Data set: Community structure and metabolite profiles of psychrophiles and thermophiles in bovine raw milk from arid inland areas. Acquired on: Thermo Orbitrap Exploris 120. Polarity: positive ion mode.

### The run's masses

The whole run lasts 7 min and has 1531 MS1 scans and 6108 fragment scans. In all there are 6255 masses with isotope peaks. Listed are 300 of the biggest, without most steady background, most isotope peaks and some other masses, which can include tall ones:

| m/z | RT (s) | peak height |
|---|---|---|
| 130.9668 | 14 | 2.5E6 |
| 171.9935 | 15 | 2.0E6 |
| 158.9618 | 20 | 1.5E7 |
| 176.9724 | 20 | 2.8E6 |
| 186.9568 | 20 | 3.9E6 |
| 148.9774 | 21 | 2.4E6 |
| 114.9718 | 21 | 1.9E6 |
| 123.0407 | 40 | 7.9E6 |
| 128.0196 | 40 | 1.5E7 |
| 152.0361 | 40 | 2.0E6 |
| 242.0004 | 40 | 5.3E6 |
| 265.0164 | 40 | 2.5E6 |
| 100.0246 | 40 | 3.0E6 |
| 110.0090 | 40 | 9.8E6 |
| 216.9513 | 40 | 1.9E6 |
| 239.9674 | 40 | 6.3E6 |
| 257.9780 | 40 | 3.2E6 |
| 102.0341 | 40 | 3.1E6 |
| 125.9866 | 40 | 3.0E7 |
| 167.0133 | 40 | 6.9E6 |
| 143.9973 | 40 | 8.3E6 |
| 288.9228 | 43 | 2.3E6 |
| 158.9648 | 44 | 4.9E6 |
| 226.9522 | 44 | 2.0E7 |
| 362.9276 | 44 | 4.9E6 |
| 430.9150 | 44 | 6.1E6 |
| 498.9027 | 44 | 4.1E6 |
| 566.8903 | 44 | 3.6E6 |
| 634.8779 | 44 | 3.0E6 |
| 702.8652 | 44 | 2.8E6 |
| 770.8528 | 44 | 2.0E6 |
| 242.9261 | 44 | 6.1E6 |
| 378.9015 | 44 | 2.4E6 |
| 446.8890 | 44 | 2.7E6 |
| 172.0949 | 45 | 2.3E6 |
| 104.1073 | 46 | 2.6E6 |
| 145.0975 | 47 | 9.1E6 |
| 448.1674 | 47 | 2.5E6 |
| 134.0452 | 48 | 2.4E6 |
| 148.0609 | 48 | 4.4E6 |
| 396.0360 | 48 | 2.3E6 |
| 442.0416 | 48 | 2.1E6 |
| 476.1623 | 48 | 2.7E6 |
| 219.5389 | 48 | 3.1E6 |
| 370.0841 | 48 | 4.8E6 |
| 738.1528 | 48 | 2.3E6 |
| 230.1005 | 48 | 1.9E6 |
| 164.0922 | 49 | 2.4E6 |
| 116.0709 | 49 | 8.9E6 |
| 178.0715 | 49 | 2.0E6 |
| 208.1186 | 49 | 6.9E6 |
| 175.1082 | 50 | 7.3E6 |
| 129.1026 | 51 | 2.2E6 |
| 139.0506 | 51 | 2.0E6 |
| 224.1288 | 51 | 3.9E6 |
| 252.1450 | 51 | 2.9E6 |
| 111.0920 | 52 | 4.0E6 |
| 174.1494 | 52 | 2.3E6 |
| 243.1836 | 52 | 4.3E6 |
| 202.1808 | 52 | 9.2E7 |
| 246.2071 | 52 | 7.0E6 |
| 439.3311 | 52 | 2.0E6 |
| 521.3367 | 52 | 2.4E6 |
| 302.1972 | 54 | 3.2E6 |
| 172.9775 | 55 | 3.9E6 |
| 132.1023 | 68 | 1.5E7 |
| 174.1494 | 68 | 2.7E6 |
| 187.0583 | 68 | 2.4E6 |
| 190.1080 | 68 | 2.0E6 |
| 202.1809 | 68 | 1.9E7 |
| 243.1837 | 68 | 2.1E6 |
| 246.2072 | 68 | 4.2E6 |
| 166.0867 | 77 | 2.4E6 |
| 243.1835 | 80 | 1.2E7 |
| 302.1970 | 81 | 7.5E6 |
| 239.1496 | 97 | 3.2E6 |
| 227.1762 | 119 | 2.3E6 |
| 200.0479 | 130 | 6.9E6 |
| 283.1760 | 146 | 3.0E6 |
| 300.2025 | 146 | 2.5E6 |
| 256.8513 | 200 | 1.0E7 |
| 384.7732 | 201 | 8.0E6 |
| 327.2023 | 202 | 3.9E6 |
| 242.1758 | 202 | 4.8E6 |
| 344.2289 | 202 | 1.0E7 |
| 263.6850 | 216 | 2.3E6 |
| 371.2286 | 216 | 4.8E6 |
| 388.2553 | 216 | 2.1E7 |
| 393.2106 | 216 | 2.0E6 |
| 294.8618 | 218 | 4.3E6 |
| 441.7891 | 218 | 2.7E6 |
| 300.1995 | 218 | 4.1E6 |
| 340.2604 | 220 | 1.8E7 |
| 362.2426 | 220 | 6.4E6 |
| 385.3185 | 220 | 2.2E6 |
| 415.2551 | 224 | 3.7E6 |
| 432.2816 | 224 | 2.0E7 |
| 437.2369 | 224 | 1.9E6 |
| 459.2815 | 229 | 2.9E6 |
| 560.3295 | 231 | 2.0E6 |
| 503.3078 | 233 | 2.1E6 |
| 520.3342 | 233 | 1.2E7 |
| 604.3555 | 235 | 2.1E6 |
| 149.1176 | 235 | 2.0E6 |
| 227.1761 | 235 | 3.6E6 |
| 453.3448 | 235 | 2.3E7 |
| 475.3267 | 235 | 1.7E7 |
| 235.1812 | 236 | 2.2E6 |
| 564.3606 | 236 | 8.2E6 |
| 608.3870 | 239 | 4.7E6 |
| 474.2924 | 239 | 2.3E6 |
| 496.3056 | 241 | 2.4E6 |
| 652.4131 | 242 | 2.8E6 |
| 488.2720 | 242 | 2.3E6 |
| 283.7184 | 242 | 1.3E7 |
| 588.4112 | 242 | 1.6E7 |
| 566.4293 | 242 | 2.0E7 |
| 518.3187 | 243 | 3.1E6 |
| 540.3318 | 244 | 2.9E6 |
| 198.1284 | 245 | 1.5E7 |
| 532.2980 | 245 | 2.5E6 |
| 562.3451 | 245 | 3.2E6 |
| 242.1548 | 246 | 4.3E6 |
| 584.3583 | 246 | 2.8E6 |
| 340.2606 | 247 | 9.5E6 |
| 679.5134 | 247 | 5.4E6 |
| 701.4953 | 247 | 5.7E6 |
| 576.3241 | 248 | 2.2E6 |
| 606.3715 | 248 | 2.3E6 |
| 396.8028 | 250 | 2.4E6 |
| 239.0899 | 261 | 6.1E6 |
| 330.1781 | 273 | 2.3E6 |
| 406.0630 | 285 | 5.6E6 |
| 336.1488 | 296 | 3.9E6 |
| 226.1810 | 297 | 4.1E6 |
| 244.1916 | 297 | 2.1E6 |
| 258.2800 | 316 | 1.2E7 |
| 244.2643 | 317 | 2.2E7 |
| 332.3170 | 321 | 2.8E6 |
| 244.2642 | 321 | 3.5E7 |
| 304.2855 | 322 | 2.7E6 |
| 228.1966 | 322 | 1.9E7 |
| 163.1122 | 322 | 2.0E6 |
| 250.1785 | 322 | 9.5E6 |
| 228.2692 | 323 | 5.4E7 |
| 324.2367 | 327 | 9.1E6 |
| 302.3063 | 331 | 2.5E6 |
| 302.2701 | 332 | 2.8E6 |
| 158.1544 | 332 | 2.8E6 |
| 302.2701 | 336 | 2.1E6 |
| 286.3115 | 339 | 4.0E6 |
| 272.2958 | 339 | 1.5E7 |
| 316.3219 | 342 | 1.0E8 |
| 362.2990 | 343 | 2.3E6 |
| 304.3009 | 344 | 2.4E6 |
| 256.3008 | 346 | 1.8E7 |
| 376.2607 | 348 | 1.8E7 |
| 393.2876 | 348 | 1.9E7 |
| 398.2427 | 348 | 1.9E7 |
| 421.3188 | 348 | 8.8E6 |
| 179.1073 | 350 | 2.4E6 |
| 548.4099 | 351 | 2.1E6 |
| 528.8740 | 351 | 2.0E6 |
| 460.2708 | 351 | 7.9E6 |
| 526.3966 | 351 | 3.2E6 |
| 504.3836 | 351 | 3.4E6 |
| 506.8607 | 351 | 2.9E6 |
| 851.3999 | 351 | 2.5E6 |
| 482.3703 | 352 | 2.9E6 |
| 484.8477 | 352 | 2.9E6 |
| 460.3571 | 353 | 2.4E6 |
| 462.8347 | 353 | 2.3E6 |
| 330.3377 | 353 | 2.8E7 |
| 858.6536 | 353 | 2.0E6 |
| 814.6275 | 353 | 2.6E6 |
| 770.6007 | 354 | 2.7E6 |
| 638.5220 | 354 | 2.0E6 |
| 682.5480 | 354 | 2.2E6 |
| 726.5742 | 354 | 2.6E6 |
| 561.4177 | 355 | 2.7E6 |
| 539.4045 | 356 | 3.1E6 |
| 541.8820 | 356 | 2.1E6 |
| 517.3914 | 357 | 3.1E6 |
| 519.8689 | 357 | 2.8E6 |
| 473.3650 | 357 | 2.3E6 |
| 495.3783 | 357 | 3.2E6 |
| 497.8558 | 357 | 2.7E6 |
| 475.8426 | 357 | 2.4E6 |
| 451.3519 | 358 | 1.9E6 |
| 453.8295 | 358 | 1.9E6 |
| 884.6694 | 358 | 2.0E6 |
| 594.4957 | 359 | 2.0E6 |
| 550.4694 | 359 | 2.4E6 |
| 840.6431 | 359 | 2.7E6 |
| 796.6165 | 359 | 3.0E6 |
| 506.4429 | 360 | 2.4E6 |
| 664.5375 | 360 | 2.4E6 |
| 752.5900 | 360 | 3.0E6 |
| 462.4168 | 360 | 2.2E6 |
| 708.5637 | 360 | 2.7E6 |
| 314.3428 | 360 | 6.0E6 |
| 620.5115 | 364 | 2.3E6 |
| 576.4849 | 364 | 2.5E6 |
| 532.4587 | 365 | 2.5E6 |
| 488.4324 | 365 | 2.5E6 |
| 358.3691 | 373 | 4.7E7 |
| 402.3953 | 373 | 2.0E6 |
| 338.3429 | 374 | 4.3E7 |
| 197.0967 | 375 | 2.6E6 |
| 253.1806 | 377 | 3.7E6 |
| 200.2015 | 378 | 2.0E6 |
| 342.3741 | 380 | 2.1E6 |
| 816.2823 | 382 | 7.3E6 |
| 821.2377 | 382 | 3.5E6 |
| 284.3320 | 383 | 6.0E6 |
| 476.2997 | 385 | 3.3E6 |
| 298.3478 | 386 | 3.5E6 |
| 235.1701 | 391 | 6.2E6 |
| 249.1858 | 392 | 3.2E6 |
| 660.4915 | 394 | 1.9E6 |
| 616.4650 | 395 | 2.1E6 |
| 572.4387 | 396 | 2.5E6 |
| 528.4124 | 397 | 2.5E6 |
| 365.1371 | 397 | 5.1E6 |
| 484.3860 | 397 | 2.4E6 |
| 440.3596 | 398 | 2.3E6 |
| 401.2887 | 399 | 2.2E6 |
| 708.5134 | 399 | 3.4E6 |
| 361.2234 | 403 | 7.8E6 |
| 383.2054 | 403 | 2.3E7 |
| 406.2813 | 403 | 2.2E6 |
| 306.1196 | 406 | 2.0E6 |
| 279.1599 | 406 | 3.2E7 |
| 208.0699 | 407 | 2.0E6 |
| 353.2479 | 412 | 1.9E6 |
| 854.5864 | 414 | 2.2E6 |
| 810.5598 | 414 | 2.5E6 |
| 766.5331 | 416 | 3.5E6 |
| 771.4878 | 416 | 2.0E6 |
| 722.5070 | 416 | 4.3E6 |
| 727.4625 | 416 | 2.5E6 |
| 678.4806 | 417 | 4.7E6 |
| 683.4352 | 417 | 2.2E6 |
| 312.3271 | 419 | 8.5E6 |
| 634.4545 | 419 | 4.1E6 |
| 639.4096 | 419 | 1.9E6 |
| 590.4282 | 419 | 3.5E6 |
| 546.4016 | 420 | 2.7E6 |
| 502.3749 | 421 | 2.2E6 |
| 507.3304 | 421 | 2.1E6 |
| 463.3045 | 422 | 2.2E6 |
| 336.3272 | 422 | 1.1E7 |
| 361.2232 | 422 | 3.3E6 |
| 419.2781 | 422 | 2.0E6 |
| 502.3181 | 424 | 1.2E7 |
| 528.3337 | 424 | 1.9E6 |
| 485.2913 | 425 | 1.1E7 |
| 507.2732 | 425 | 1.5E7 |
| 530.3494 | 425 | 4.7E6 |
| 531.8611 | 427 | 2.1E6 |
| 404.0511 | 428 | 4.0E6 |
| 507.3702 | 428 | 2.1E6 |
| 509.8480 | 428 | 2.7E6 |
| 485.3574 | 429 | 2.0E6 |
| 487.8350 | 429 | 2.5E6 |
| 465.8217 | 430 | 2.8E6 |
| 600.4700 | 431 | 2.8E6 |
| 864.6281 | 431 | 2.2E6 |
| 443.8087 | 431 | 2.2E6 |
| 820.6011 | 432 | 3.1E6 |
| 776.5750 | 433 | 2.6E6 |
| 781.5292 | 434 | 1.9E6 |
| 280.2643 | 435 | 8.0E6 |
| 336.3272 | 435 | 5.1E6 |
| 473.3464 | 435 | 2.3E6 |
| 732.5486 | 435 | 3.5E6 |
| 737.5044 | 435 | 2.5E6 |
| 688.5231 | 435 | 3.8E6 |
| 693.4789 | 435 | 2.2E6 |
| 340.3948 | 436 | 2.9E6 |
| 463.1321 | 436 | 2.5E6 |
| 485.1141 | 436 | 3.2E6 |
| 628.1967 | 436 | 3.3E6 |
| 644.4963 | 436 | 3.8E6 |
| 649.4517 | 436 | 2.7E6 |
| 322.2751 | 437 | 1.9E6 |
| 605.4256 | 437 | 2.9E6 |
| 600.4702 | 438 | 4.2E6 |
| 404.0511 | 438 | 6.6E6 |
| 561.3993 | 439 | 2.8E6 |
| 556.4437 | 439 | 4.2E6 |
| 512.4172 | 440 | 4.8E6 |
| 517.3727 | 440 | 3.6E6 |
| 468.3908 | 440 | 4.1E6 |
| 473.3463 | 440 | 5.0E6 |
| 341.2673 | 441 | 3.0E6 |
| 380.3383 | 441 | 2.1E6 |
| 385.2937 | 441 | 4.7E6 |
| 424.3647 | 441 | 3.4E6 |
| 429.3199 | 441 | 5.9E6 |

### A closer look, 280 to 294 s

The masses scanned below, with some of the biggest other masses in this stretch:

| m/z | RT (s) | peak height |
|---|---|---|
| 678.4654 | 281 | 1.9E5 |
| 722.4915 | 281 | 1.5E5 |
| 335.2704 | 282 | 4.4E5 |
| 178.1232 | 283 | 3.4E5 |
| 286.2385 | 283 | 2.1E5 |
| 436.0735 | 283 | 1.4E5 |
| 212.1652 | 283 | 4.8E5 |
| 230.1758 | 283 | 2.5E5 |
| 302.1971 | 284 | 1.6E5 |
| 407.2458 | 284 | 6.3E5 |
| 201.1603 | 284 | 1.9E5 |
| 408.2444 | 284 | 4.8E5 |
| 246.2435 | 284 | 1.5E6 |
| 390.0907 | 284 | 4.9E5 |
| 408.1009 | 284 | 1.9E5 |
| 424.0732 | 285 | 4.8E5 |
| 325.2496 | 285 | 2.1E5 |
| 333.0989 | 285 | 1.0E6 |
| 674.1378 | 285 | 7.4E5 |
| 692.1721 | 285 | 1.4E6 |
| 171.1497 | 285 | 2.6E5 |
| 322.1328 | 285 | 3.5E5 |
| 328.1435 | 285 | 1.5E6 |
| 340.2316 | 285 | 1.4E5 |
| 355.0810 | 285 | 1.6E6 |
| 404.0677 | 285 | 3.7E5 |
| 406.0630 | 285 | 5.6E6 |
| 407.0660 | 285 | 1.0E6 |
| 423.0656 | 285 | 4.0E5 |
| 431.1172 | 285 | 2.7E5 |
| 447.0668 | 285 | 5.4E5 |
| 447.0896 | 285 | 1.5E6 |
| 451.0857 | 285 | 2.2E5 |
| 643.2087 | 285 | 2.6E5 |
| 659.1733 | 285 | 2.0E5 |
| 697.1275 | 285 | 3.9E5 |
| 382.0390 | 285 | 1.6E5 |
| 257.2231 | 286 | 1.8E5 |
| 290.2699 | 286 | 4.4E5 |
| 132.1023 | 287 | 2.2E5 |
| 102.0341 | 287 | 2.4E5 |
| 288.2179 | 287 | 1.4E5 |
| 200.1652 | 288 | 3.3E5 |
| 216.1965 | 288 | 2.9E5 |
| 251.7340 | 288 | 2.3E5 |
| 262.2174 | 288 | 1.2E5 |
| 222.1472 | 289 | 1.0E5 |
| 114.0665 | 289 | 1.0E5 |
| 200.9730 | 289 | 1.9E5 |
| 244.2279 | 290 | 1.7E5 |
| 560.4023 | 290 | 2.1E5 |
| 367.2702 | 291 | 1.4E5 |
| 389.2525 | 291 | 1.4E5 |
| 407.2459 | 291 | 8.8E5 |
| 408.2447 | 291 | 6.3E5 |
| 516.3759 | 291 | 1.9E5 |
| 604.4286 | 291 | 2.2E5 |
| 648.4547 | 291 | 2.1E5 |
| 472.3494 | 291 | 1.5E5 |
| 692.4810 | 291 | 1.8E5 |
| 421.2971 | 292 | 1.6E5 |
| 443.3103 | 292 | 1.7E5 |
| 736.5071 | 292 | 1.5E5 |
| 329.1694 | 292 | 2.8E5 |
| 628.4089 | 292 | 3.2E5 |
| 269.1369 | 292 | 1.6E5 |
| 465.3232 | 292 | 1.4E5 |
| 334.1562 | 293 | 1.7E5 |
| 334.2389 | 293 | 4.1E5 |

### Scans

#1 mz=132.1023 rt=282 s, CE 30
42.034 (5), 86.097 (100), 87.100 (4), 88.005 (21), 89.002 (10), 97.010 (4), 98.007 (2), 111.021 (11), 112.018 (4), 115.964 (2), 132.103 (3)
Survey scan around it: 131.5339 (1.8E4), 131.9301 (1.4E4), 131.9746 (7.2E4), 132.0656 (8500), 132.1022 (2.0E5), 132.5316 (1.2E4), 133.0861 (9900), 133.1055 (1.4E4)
Likely formula C6H13NO2 ([M+H]+, ion C6H14NO2+). Likely class: Carboxylic acids and derivatives. A better scan would help confirm this.
Fragment ions: m/z 132.103 C6H14NO2+ precursor; m/z 86.097 C5H12N+ (loss of CH2O2); m/z 42.034 C2H4N+ (loss of C4H10O2)
Possible structures for C6H13NO2 [M+H]+ (probability): Leucine, CC(C)CC(N)C(=O)O, p=12%; Isoleucine, CCC(C)C(N)C(=O)O, p=6%; Norleucine, CCCCC(N)C(=O)O, p=4%; none of these, p=78%

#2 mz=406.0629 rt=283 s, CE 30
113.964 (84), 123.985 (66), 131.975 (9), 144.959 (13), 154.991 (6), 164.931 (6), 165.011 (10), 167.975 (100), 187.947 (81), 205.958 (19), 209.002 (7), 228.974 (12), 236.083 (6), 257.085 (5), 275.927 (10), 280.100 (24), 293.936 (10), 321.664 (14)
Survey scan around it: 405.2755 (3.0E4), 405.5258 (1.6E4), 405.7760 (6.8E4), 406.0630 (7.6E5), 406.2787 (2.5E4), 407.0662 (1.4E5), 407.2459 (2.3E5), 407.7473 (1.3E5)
Likely inorganic or metal-containing ion.

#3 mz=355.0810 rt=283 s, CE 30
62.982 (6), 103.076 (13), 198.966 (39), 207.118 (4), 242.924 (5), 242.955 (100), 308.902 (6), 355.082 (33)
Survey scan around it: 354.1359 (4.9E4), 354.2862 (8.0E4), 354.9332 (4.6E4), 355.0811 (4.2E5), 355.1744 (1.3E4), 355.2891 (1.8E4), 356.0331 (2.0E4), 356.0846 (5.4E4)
Small ions: 103.076 C5H11O2+.

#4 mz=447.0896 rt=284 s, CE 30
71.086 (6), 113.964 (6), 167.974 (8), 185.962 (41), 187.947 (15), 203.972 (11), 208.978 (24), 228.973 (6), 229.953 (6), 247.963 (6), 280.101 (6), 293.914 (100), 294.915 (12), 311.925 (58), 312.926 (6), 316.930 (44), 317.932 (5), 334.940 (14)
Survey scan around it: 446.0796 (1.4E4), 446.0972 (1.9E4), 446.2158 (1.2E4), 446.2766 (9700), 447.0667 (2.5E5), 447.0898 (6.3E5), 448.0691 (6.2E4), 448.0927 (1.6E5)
Likely inorganic or metal-containing ion.

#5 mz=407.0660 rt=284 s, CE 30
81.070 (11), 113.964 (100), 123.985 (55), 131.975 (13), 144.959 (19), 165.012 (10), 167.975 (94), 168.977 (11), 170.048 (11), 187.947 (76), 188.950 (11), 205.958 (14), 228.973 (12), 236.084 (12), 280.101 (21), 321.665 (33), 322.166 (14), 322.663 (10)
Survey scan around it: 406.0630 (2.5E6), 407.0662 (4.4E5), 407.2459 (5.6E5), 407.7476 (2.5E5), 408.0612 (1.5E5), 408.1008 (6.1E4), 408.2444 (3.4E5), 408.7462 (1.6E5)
Likely inorganic or metal-containing ion. The spectrum may be mixed.

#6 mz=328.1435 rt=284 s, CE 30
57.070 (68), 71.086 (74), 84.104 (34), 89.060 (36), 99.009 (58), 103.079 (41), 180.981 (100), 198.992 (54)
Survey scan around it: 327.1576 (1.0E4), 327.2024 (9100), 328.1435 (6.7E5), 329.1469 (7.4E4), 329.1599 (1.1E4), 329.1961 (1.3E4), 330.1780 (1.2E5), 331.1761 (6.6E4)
Likely formula C12H22O7S ([M+NH4]+, ion C12H26NO7S+). Likely class: Fatty Acyls.
Fragment ions: m/z 99.009 C4H3O3+; m/z 89.060 C4H9O2+; m/z 71.086 C5H11+; m/z 57.070 C4H9+
Possible structures for C12H22O7S [M+NH4]+ (probability): 4-(2-ethylhexoxy)-4-oxo-2-sulfobutanoic acid, CCCCC(CC)COC(=O)CC(C(=O)O)S(=O)(=O)O, p=27%; 4-(2-ethylhexoxy)-4-oxo-3-sulfobutanoic acid, CCCCC(CC)COC(=O)C(CC(=O)O)S(=O)(=O)O, p=15%; 4-octoxy-4-oxo-3-sulfobutanoic acid, CCCCCCCCOC(=O)C(CC(=O)O)S(=O)(=O)O, p=5%; 4-octoxy-4-oxo-2-sulfobutanoic acid, CCCCCCCCOC(=O)CC(C(=O)O)S(=O)(=O)O, p=4%; none of these, p=49%

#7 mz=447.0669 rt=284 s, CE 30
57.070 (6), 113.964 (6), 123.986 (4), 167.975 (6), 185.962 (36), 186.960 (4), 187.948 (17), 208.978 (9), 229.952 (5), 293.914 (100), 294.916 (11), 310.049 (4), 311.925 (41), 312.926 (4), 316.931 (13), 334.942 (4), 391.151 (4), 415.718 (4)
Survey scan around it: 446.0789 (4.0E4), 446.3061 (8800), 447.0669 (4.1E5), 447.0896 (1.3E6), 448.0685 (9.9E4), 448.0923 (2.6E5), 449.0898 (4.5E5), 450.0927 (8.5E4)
Likely inorganic or metal-containing ion. The spectrum may be mixed.

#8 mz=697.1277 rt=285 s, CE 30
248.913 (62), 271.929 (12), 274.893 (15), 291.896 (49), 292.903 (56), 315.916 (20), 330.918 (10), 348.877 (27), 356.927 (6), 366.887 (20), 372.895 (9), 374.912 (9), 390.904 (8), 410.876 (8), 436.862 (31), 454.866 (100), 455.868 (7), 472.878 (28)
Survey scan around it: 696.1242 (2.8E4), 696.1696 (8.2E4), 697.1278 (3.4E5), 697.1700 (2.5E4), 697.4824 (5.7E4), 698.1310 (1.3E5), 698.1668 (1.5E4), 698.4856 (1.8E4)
Likely inorganic or metal-containing ion.

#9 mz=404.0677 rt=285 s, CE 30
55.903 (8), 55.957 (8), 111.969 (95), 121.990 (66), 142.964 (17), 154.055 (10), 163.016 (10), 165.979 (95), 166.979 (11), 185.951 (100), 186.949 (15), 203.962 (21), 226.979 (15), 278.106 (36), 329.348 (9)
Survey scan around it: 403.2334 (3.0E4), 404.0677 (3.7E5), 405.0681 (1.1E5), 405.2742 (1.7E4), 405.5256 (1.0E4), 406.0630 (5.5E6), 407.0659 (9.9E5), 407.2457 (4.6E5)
Likely inorganic or metal-containing ion.

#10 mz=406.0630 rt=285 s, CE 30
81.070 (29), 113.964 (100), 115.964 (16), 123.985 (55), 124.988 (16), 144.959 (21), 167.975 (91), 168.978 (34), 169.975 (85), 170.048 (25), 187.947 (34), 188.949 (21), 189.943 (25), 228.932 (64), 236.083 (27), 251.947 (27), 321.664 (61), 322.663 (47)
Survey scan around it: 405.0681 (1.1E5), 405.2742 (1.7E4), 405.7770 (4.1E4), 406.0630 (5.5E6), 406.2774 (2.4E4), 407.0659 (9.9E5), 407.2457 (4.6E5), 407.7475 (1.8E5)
Likely inorganic or metal-containing ion.

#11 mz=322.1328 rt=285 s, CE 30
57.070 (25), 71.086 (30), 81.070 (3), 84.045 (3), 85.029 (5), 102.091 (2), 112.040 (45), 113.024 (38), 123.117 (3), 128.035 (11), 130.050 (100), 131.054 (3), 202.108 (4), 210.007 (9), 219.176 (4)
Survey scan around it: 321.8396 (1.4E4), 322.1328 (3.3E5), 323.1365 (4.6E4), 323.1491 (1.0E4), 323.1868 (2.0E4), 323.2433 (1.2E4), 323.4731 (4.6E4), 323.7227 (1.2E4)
Ion formula probably C13H24NO6S+. The call may need more than this one scan.
Fragment ions: m/z 210.007 C5H8NO6S+ (loss of C8H16); m/z 130.050 C5H8NO3+ (loss of C8H16O3S); m/z 128.035 C5H6NO3+ (loss of C8H18O3S); m/z 113.024 C5H5O3+; m/z 112.040 C5H6NO2+; m/z 85.029 C4H5O2+; m/z 71.086 C5H11+; m/z 57.070 C4H9+

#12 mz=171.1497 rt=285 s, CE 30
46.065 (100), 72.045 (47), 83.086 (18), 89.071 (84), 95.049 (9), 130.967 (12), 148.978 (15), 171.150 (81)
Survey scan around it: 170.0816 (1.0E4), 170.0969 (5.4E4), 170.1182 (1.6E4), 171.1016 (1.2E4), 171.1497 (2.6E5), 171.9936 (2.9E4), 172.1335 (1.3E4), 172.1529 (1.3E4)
[M+H]+ of C9H18N2O, probably 3-Cyclohexyl-1,1-dimethylurea, CN(C)C(=O)NC1CCCCC1. Likely class: Organic carbonic acids and derivatives.
Fragment ions: m/z 171.150 C9H19N2O+ precursor; m/z 89.071 C3H9N2O+ (loss of C6H10); m/z 83.086 C6H11+ (*C1CCCCC1); m/z 72.045 C3H6NO+ (loss of C6H13N); m/z 46.065 C2H8N+ (loss of C7H11NO)
Possible structures for C9H18N2O [M+H]+ (probability): 3-Cyclohexyl-1,1-dimethylurea, CN(C)C(=O)NC1CCCCC1, p=90%; none of these, p=10%

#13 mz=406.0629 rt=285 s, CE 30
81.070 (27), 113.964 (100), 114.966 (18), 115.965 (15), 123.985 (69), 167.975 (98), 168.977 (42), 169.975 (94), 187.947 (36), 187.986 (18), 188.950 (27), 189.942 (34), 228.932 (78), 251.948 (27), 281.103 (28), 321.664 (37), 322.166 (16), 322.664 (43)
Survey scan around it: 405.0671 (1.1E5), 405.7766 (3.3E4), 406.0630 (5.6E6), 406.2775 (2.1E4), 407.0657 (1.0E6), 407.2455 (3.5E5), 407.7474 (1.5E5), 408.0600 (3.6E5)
Likely inorganic or metal-containing ion.

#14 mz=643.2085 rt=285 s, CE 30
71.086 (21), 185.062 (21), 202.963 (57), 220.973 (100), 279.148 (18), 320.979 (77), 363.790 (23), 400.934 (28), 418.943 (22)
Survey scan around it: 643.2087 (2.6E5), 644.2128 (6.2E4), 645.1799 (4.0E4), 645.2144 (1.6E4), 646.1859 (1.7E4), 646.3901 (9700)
Likely formula C12H22O7S ([2M+Na]+, ion C24H44NaO14S2+). Likely class: Fatty Acyls. This ion alone may not settle the call.
Fragment ions: m/z 185.062 C7H14NaO2S+; m/z 71.086 C5H11+

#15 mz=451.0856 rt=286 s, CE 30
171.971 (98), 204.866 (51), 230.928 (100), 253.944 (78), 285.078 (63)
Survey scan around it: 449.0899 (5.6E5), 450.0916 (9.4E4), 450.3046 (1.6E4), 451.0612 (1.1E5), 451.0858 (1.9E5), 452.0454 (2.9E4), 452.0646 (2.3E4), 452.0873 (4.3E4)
Likely inorganic or metal-containing ion.

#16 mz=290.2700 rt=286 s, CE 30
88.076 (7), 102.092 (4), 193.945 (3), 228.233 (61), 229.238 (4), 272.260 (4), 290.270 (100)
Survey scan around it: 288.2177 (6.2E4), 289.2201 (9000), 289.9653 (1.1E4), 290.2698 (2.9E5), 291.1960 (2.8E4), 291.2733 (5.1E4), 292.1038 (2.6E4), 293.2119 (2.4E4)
Likely formula C16H35NO3 ([M+H]+, ion C16H36NO3+).
Fragment ions: m/z 290.270 C16H36NO3+ precursor; m/z 272.260 C16H34NO2+ (loss of H2O); m/z 228.233 C14H30NO+ (loss of C2H6O2); m/z 102.092 C5H12NO+ (loss of C11H24O2); m/z 88.076 C4H10NO+
Possible structures for C16H35NO3 [M+H]+ (probability): N,N-bis(2-hydroxyethyl)dodecan-1-amine oxide, CCCCCCCCCCCC[N+]([O-])(CCO)CCO, p=23%; 2-[decyl-[2-(2-hydroxyethoxy)ethyl]amino]ethanol, CCCCCCCCCCN(CCO)CCOCCO, p=21%; 1-[bis(2-hydroxyethyl)amino]dodecan-2-ol, CCCCCCCCCCC(O)CN(CCO)CCO, p=5%; none of these, p=51%

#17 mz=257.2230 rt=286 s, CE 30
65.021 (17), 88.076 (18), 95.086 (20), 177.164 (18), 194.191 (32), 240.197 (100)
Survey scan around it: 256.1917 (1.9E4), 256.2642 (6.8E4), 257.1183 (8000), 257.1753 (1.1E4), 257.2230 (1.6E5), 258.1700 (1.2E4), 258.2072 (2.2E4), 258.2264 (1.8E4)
Likely formula C14H28N2O2 ([M+H]+, ion C14H29N2O2+).
Fragment ions: m/z 240.197 C14H26NO2+ (loss of NH3); m/z 194.191 C13H24N+ (loss of CH5NO2); m/z 177.164 C13H21+; m/z 95.086 C7H11+ (loss of C7H18N2O2); m/z 88.076 C4H10NO+ (loss of C10H19NO)
Possible structures (probability): tetradecanediamide, NC(=O)CCCCCCCCCCCCC(N)=O as [M+H]+, p=44%; 13-cyanotridecanoic acid, N#CCCCCCCCCCCCCC(=O)O as [M+NH4]+, p=7%; none of these, p=49%

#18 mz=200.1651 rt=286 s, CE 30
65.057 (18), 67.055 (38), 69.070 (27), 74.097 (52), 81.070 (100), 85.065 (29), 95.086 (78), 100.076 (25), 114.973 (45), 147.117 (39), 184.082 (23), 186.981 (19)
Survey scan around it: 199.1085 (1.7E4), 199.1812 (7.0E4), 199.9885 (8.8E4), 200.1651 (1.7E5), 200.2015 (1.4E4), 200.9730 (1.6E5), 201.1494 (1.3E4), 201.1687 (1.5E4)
Ion formula C11H22NO2+; adduct and structure open.
Fragment ions: m/z 147.117 C11H15+ (loss of 2 H2O + NH3); m/z 95.086 C7H11+ (loss of C4H11NO2); m/z 85.065 C5H9O+ (loss of C6H13NO); m/z 81.070 C6H9+ (loss of C5H13NO2); m/z 69.070 C5H9+ (loss of C6H13NO2); m/z 67.055 C5H7+ (loss of C6H15NO2)

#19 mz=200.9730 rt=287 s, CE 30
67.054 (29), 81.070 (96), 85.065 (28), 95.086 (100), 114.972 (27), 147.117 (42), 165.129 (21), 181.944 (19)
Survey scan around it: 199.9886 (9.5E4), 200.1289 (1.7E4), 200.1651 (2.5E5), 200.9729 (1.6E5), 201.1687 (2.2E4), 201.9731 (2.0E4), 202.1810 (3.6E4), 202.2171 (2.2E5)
Neutral losses: C3H2O3 to 114.972.

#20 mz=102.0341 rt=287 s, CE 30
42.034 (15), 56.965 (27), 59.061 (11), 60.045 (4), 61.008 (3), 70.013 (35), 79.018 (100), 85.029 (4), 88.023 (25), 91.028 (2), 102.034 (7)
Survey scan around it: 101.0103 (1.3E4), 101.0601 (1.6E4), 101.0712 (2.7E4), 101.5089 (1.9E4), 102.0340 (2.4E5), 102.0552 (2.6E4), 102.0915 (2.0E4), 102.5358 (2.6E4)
Not annotated.

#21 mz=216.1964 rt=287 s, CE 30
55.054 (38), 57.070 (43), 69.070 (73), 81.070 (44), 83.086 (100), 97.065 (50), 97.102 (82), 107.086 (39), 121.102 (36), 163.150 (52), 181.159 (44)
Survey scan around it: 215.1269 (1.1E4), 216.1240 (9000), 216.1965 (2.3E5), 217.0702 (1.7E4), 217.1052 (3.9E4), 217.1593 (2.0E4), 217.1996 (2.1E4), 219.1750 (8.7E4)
Ion formula C12H26NO2+; adduct and structure open.
Fragment ions: m/z 181.159 C12H21O+ (loss of H2O + NH3); m/z 121.102 C9H13+; m/z 107.086 C8H11+; m/z 97.102 C7H13+ (loss of C5H13NO2); m/z 97.065 C6H9O+; m/z 83.086 C6H11+ (loss of C6H15NO2); m/z 81.070 C6H9+; m/z 69.070 C5H9+ (loss of C7H17NO2); m/z 57.070 C4H9+ (loss of C8H17NO2); m/z 55.054 C4H7+ (loss of C8H19NO2)

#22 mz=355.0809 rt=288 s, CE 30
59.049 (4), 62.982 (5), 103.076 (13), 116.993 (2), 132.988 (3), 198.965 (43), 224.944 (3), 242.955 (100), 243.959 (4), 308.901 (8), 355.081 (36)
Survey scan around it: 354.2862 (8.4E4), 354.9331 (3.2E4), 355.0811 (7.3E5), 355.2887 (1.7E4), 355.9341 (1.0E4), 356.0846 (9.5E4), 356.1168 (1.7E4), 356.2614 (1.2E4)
Comes out with scan 6, and the two masses fit one molecule, C12H22O7S, as [M+NH4]+ there and [M+2Na-H]+ here. Without that clue: Small ions: 103.076 C5H11O2+.

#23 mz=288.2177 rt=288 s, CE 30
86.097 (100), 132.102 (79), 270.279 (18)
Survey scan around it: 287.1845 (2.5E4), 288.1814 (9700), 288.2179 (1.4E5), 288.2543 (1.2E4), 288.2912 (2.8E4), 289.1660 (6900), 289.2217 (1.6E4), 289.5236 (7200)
Ion formula C15H30NO4+; adduct and structure open.
Fragment ions: m/z 132.102 C6H14NO2+ (loss of C9H16O2); m/z 86.097 C5H12N+

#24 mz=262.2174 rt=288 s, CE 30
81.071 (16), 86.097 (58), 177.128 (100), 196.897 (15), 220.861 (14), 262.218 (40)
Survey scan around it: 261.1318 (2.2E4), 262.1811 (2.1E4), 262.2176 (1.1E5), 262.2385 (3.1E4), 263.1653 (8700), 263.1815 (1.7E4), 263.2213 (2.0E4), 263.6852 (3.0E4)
Ion formula C17H28NO+; adduct and structure open.
Fragment ions: m/z 262.218 C17H28NO+ precursor; m/z 177.128 C12H17O+ (loss of C5H11N); m/z 86.097 C5H12N+ (loss of C12H16O); m/z 81.071 C6H9+ (loss of C11H19NO)

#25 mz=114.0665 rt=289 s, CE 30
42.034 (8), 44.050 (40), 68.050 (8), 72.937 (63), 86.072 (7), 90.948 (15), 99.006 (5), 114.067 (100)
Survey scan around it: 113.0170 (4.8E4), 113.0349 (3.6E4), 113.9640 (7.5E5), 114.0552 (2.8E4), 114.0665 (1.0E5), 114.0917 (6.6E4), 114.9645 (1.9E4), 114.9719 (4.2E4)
Ion formula probably C4H8N3O+. The call may need more than this one scan. The spectrum may be mixed.

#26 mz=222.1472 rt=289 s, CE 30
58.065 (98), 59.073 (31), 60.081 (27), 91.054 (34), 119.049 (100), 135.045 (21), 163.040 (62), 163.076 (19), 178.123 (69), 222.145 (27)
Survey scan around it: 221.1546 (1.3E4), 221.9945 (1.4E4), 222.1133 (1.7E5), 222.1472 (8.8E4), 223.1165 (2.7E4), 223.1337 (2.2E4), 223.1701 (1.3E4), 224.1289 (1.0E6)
Ion formula probably C11H21NNaO2+. The spectrum may be mixed.

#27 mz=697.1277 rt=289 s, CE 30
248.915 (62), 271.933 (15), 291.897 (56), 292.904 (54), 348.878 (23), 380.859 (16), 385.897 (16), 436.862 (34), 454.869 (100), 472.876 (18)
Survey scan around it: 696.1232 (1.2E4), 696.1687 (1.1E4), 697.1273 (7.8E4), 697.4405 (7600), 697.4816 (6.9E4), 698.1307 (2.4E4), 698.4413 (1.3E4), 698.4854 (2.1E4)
Likely inorganic or metal-containing ion.

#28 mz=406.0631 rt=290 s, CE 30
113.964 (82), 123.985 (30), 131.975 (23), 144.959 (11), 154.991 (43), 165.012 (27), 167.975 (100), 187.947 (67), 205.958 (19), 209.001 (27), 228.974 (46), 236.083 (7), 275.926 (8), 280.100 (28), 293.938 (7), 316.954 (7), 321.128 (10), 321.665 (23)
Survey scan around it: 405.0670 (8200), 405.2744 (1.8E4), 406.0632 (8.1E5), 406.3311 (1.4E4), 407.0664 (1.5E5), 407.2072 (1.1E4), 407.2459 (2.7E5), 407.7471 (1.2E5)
Likely inorganic or metal-containing ion.

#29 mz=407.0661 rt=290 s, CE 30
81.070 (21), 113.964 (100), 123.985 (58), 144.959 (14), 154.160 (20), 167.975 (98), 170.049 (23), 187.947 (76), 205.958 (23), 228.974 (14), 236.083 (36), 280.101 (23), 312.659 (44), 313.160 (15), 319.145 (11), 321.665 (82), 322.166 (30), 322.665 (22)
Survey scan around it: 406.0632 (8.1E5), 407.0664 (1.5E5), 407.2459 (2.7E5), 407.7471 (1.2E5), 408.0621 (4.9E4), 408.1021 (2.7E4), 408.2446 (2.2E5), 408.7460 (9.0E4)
Likely inorganic or metal-containing ion. The spectrum may be mixed.

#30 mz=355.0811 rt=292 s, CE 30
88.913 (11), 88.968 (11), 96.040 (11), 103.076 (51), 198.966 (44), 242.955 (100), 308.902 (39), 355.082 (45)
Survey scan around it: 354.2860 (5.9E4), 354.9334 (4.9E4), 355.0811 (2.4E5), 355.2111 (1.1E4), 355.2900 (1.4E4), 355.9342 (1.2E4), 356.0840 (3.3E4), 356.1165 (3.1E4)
Elutes with scan 6, and the two masses fit one molecule, C12H22O7S, as [M+NH4]+ there and [M+2Na-H]+ here. Going by this scan only: Small ions: 103.076 C5H11O2+. Tentative formulas, best first: C11H19N2O9S+ 0.23.

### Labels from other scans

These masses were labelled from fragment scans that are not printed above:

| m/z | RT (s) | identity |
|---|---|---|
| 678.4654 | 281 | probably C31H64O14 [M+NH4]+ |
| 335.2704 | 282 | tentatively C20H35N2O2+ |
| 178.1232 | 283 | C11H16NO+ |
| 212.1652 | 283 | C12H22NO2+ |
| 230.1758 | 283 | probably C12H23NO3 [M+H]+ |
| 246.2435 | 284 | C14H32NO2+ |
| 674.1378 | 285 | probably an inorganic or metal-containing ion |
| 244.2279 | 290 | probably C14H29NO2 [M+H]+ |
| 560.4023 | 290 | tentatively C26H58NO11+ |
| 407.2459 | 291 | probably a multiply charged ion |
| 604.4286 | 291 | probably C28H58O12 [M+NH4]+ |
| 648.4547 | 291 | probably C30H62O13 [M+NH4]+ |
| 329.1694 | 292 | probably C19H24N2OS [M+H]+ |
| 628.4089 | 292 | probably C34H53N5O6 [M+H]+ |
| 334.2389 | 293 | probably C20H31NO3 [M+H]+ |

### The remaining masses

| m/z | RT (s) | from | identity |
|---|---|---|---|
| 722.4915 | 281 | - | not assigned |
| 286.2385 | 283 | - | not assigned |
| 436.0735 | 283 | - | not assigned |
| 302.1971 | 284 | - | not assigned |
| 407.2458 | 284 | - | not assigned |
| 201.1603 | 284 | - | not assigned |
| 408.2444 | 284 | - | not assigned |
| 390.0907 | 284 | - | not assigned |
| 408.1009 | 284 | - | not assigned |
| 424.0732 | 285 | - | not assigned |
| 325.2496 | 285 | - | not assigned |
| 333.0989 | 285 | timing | probably [M+Na]+ of the molecule that gives 328.1435 (C12H22O7S) |
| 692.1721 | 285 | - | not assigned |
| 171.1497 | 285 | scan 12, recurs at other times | likely 3-Cyclohexyl-1,1-dimethylurea, C9H18N2O [M+H]+ (perhaps background, or a peak's tail) |
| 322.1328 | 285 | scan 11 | tentatively C13H24NO6S+ |
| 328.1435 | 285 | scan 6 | probably C12H22O7S [M+NH4]+ |
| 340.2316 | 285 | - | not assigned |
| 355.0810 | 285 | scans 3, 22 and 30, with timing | probably [M+2Na-H]+ of the molecule that gives 328.1435 (C12H22O7S) |
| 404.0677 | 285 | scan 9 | probably an inorganic or metal-containing ion |
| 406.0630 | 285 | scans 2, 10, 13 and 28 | probably an inorganic or metal-containing ion |
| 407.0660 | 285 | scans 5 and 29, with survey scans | probably an isotope peak of 406.0630 |
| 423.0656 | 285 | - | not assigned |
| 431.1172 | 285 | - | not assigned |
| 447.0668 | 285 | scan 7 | probably an inorganic or metal-containing ion |
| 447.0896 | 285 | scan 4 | probably an inorganic or metal-containing ion |
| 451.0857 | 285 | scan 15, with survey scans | probably an isotope peak of 449.0899 |
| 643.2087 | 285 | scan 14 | probably C12H22O7S [2M+Na]+ |
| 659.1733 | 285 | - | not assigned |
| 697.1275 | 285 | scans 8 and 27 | probably an inorganic or metal-containing ion |
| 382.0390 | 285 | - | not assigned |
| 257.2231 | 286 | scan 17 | probably C14H28N2O2 [M+H]+ |
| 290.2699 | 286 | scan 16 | probably C16H35NO3 [M+H]+ |
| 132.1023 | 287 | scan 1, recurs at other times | probably C6H13NO2 [M+H]+ (perhaps background, or a peak's tail) |
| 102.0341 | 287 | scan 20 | not assigned |
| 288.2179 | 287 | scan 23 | C15H30NO4+ |
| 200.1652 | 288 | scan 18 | C11H22NO2+ |
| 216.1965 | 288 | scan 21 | C12H26NO2+ |
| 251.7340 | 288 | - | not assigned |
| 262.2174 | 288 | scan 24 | C17H28NO+ |
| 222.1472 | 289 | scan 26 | tentatively C11H21NNaO2+ (the spectrum may be mixed) |
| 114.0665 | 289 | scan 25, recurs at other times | tentatively C4H8N3O+ (the spectrum may be mixed) (perhaps background, or a peak's tail) |
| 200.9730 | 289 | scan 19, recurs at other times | not assigned (perhaps background, or a peak's tail) |
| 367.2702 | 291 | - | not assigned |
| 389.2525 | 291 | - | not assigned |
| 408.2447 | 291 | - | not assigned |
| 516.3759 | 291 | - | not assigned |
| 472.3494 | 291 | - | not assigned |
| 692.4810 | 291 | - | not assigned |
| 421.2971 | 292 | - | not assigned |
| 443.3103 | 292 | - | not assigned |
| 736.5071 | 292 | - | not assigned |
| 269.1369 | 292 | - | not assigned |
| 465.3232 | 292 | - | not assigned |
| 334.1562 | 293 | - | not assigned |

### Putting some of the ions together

- At 285 s, 3 masses probably come from one molecule, C12H22O7S: 328.1435 [M+NH4]+, 333.0989 [M+Na]+ and 355.0810 [M+2Na-H]+.